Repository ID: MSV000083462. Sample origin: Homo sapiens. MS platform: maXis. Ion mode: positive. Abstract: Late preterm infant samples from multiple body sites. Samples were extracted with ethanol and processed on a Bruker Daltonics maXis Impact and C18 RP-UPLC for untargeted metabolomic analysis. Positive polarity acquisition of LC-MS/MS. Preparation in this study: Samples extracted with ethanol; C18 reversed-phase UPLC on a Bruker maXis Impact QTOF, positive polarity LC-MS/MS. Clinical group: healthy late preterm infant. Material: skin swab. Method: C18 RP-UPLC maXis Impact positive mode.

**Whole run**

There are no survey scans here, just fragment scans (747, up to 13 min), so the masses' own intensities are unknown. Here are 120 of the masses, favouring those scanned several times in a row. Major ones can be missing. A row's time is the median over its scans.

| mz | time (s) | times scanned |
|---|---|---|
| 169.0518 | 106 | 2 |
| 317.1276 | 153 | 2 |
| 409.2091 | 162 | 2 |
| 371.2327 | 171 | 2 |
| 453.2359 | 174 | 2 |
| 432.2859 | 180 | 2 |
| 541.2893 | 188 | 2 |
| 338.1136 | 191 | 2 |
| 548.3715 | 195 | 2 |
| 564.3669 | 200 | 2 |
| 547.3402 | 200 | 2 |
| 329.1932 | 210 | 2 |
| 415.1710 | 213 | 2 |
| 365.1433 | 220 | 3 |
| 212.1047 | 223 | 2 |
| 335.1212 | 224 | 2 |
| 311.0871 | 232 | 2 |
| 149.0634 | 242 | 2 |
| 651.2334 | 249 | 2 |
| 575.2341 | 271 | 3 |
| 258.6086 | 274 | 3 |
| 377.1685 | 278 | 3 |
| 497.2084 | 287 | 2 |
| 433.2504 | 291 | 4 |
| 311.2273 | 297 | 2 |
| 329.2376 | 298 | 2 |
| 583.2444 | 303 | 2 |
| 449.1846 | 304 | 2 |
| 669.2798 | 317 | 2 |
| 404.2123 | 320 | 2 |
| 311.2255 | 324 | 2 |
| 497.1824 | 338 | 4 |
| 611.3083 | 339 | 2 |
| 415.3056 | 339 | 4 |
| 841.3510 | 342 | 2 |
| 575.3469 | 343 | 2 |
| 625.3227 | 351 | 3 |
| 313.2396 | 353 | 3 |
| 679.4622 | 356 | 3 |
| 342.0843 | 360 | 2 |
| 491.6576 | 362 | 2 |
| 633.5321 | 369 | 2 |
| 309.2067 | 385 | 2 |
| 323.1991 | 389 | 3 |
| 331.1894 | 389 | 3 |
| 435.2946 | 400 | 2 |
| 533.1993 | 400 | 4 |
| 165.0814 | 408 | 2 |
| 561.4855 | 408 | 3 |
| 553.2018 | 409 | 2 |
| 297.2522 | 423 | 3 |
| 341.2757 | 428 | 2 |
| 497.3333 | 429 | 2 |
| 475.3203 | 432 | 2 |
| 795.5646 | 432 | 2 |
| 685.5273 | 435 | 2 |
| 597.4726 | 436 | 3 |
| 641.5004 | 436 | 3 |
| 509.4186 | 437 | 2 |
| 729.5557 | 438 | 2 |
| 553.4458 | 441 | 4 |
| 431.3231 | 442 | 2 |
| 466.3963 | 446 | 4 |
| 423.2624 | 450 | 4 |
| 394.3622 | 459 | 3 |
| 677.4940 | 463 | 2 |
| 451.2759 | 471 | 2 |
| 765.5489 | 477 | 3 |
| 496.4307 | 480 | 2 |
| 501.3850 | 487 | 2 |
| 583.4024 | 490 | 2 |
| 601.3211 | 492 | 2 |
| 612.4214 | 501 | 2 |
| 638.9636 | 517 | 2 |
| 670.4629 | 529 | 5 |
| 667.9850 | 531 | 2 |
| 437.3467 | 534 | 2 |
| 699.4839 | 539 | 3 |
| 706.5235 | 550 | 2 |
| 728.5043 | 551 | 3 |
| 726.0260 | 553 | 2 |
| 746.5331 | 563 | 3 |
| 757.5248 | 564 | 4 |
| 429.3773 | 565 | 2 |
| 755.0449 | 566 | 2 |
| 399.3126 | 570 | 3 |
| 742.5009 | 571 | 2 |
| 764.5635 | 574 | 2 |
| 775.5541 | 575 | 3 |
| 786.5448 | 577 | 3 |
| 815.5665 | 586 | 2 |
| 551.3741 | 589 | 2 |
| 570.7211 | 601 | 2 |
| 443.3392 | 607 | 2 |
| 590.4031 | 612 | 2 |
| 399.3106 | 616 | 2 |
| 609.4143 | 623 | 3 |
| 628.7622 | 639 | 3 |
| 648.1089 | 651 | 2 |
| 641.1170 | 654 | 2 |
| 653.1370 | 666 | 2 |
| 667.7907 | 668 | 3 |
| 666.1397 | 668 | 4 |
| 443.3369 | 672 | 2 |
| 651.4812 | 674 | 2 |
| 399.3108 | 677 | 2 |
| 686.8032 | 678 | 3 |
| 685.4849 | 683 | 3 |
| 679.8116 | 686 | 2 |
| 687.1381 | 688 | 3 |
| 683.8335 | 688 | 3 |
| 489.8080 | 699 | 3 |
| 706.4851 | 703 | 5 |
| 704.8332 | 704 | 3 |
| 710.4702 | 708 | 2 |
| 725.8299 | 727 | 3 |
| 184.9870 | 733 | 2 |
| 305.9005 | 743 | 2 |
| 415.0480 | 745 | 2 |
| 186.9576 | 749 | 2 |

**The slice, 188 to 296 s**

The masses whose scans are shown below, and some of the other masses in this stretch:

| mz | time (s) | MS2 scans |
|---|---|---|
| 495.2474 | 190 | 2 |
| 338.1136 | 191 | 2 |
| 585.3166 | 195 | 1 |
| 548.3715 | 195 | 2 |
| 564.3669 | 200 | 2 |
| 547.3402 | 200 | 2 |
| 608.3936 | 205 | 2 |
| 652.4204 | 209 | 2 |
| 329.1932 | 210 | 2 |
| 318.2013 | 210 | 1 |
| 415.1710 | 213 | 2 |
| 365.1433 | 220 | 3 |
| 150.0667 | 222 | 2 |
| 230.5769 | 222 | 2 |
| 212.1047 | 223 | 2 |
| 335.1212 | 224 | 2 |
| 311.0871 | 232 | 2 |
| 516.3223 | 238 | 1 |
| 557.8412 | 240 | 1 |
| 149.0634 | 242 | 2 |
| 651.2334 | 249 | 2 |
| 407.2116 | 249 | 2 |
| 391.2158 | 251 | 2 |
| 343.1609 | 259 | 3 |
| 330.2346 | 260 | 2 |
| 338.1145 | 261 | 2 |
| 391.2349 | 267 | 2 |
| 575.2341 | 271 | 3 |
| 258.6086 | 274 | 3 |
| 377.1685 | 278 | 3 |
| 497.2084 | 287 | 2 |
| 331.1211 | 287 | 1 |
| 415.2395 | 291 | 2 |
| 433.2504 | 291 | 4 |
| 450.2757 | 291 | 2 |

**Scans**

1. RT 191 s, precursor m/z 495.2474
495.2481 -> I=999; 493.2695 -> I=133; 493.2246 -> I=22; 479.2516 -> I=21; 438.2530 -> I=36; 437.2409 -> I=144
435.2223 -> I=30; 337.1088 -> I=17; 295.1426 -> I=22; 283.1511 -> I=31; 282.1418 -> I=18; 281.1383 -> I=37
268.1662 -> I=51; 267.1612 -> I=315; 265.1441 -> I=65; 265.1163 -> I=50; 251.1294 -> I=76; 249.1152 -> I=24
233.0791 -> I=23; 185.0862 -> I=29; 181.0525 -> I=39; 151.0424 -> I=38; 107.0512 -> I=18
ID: Tentative composition C20H40NaO12+. A better scan would help confirm this.
Annotated peaks: m/z 107.0512 C7H7O+; m/z 249.1152 C14H17O4+; m/z 251.1294 C14H19O4+; m/z 267.1612 C15H23O4+; m/z 283.1511 C13H24NaO5+; m/z 295.1426 C12H23O8+; m/z 337.1088 C11H22NaO10+ (loss of C9H18O2)

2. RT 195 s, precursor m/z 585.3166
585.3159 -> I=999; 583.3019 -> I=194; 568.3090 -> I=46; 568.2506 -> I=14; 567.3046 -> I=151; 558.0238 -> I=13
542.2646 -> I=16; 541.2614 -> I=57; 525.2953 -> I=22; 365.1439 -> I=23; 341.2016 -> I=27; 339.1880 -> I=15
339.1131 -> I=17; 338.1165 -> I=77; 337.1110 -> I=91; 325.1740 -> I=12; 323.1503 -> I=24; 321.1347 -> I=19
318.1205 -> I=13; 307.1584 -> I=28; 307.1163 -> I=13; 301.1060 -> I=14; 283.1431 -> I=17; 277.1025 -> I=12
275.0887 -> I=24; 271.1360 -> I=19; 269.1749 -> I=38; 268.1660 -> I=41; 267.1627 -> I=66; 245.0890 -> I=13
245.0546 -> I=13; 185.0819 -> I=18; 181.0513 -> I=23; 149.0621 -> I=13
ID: Mass differences fit H2O to 567.3046, C2H4O2 to 525.2953. Ranked ion formulas (unconfirmed): C32H45N2O8+ 0.31. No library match.

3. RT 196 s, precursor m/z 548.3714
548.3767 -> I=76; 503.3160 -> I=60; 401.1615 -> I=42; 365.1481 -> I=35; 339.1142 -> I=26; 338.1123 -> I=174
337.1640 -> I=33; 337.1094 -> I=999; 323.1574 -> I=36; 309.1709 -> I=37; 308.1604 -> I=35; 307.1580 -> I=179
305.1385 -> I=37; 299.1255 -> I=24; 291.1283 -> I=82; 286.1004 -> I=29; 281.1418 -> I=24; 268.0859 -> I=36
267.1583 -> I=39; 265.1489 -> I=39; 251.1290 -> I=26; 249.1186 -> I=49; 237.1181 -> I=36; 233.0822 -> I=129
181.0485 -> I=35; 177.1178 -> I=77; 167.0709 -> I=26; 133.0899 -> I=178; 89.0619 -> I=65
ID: Tentative composition C24H54NO12+. A better scan would help confirm this. Some main peaks are unassigned, so the spectrum may be mixed.

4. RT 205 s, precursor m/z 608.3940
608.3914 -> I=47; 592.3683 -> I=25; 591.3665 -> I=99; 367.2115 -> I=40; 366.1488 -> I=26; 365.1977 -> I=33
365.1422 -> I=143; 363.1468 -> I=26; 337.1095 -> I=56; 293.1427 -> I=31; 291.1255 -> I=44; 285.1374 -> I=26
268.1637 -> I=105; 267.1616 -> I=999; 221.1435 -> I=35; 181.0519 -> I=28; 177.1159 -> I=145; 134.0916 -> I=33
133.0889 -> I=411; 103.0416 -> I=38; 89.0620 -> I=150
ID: Tentative composition C26H58NO14+.
Annotated peaks: m/z 267.1616 C15H23O4+; m/z 591.3665 C26H55O14+ (loss of NH3); m/z 608.3914 precursor

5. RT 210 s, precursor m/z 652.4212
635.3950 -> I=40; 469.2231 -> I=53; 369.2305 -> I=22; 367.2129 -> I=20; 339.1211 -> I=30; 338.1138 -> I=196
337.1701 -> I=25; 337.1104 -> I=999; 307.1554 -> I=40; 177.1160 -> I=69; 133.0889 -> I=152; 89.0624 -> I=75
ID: Ranked ion formulas (unconfirmed): C39H58NO7+ 0.22. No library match.

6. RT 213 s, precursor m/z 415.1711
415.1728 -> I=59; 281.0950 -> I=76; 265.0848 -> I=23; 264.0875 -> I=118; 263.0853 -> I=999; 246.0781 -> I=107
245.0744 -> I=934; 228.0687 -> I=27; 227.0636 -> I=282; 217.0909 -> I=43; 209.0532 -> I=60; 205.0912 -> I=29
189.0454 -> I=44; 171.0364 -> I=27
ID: Ranked ion formulas (unconfirmed): C22H27N2O4S+ 0.13. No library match.

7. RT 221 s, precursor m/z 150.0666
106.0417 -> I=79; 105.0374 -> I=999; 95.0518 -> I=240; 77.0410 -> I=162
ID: Likely formula C7H7N3O ([M+H]+, ion C7H8N3O+). Some main peaks are unassigned, so the spectrum may be mixed.

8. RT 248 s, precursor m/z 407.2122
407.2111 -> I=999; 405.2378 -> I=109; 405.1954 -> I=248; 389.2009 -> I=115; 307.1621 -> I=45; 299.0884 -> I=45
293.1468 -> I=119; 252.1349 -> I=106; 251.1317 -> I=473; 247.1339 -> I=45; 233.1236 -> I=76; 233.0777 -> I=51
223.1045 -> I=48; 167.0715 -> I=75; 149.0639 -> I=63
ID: Tentative composition C22H31O7+. A better scan would help confirm this.

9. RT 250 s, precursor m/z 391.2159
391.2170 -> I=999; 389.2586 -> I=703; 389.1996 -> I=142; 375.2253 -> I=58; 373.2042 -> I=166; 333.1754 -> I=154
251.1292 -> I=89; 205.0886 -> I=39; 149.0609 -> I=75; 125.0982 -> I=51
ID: Tentative composition C22H31O6+. A better scan would help confirm this.

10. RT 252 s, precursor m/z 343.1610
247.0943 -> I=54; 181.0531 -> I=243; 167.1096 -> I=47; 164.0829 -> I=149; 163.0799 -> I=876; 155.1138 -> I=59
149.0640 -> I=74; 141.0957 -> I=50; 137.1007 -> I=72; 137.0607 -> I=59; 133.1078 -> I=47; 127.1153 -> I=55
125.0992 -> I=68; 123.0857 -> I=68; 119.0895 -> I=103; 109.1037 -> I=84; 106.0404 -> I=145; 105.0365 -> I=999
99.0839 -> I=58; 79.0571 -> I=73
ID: Tentative composition C18H20FN4O2+. A better scan would help confirm this.
Annotated peaks: m/z 79.0571 C3H8FO+; m/z 105.0365 C4H6FO2+; m/z 133.1078 C4H13N4O+; m/z 137.0607 C8H9O2+

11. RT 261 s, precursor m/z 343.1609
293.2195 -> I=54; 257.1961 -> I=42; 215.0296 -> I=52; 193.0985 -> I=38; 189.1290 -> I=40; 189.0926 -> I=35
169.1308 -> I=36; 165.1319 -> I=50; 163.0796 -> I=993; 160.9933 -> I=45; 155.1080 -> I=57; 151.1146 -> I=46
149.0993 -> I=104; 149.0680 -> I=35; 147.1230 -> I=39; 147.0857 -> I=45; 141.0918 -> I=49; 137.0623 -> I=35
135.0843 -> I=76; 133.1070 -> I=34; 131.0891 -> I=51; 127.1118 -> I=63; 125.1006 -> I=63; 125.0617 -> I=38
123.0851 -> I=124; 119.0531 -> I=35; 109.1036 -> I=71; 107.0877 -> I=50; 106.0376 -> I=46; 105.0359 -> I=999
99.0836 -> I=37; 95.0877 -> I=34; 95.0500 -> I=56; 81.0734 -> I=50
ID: Tentative composition C18H20FN4O2+. A better scan would help confirm this.
Annotated peaks: m/z 105.0359 C4H6FO2+; m/z 107.0877 C5H12FO+; m/z 127.1118 C8H15O+; m/z 141.0918 C8H13O2+; m/z 149.0993 C7H14FO2+ (loss of C11H6N4); m/z 155.1080 C9H15O2+ (loss of C9H5FN4)

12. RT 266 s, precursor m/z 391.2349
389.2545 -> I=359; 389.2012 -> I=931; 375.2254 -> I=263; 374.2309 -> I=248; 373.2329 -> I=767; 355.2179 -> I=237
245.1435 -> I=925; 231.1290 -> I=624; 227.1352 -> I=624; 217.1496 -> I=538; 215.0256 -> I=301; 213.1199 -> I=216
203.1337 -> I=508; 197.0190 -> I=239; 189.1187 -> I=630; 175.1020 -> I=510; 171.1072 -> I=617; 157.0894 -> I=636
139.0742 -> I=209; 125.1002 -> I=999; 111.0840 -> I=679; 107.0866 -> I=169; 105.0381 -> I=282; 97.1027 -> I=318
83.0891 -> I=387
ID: Tentative composition C19H35O8+. A better scan would help confirm this. Some main peaks are unassigned, so the spectrum may be mixed.

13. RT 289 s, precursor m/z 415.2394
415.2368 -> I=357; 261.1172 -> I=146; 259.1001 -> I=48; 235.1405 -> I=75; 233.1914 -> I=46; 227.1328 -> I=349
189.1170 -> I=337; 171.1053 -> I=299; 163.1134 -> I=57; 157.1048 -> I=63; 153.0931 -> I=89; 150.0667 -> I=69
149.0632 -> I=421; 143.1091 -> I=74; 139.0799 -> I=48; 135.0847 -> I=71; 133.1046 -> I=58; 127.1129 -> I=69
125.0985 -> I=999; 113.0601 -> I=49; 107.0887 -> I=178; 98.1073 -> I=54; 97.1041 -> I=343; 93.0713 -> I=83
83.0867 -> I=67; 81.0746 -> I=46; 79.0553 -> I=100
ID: By mass alone: 93.0713 C7H9+, 83.0867 C6H11+, 79.0553 C6H7+. No formula scored well. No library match.

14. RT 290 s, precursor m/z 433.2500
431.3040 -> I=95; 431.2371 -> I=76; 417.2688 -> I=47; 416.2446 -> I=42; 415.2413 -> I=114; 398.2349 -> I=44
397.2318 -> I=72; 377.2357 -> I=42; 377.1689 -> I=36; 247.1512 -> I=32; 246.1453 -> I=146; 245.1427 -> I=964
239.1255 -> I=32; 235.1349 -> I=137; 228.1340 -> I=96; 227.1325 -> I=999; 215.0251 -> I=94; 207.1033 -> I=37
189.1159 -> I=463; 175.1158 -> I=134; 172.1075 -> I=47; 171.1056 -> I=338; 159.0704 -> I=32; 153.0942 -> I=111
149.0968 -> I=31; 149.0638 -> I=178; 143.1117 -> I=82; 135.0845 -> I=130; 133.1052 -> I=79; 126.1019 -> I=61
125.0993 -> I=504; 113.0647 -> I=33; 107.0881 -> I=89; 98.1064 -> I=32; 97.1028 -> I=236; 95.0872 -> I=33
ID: Mass differences fit H2O to 415.2413. By mass alone: 97.1028 C7H13+. No formula scored well. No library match.

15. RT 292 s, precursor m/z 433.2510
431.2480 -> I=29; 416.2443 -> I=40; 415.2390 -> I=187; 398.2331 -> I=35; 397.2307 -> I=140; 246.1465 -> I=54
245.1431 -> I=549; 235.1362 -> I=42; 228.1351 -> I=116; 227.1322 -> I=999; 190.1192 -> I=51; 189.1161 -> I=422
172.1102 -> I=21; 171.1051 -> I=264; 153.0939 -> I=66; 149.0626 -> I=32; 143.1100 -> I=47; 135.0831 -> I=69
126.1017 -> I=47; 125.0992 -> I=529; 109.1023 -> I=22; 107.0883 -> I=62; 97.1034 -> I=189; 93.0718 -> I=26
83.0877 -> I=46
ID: Mass differences fit H2O to 415.2390, 2 H2O to 397.2307. No formula scored well. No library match.

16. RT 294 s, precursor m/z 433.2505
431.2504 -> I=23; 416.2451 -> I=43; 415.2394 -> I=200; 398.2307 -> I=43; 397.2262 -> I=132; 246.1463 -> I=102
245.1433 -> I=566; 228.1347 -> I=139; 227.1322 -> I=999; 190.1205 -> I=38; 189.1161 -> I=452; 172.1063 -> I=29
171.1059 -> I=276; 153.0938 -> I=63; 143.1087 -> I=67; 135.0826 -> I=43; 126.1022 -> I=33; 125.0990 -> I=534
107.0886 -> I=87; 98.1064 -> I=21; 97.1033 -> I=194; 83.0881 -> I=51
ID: Mass differences fit H2O to 415.2394, 2 H2O to 397.2262. By mass alone: 143.1087 C8H15O2+. No formula scored well. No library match.

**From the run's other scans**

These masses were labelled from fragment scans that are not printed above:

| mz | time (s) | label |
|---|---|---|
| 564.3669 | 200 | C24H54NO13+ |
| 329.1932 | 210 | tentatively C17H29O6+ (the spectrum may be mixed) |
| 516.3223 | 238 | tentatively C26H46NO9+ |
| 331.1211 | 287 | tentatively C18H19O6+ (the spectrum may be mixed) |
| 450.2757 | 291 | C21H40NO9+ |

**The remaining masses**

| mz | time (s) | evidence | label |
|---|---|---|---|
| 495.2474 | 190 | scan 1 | tentatively C20H40NaO12+ |
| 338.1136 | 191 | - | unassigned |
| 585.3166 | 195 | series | likely a PEG-type polymer or detergent, in a series 44.026 Da apart in neutral mass |
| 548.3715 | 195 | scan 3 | tentatively C24H54NO12+ (the spectrum may be mixed) |
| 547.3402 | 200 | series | likely a PEG-type polymer or detergent, in a series 44.026 Da apart in neutral mass |
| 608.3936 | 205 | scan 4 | tentatively C26H58NO14+ |
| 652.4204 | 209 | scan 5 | unassigned |
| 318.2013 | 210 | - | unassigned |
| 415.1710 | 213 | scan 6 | unassigned |
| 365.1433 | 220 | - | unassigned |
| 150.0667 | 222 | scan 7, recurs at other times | probably C7H7N3O [M+H]+ (the spectrum may be mixed) (perhaps background, or a peak's tail) |
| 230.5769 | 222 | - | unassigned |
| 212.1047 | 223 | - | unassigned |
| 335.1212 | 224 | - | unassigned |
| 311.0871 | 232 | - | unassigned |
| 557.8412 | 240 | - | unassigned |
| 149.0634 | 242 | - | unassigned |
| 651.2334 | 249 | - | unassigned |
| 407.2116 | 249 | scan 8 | tentatively C22H31O7+ |
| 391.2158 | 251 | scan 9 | tentatively C22H31O6+ |
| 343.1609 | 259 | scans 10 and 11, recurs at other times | tentatively C18H20FN4O2+ (perhaps background, or a peak's tail) |
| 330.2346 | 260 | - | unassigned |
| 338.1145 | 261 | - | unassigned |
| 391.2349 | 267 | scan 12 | tentatively C19H35O8+ (the spectrum may be mixed) |
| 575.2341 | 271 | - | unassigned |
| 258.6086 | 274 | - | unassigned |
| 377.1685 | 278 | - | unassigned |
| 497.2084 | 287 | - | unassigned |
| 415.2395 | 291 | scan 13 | unassigned |
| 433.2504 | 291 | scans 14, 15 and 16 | unassigned |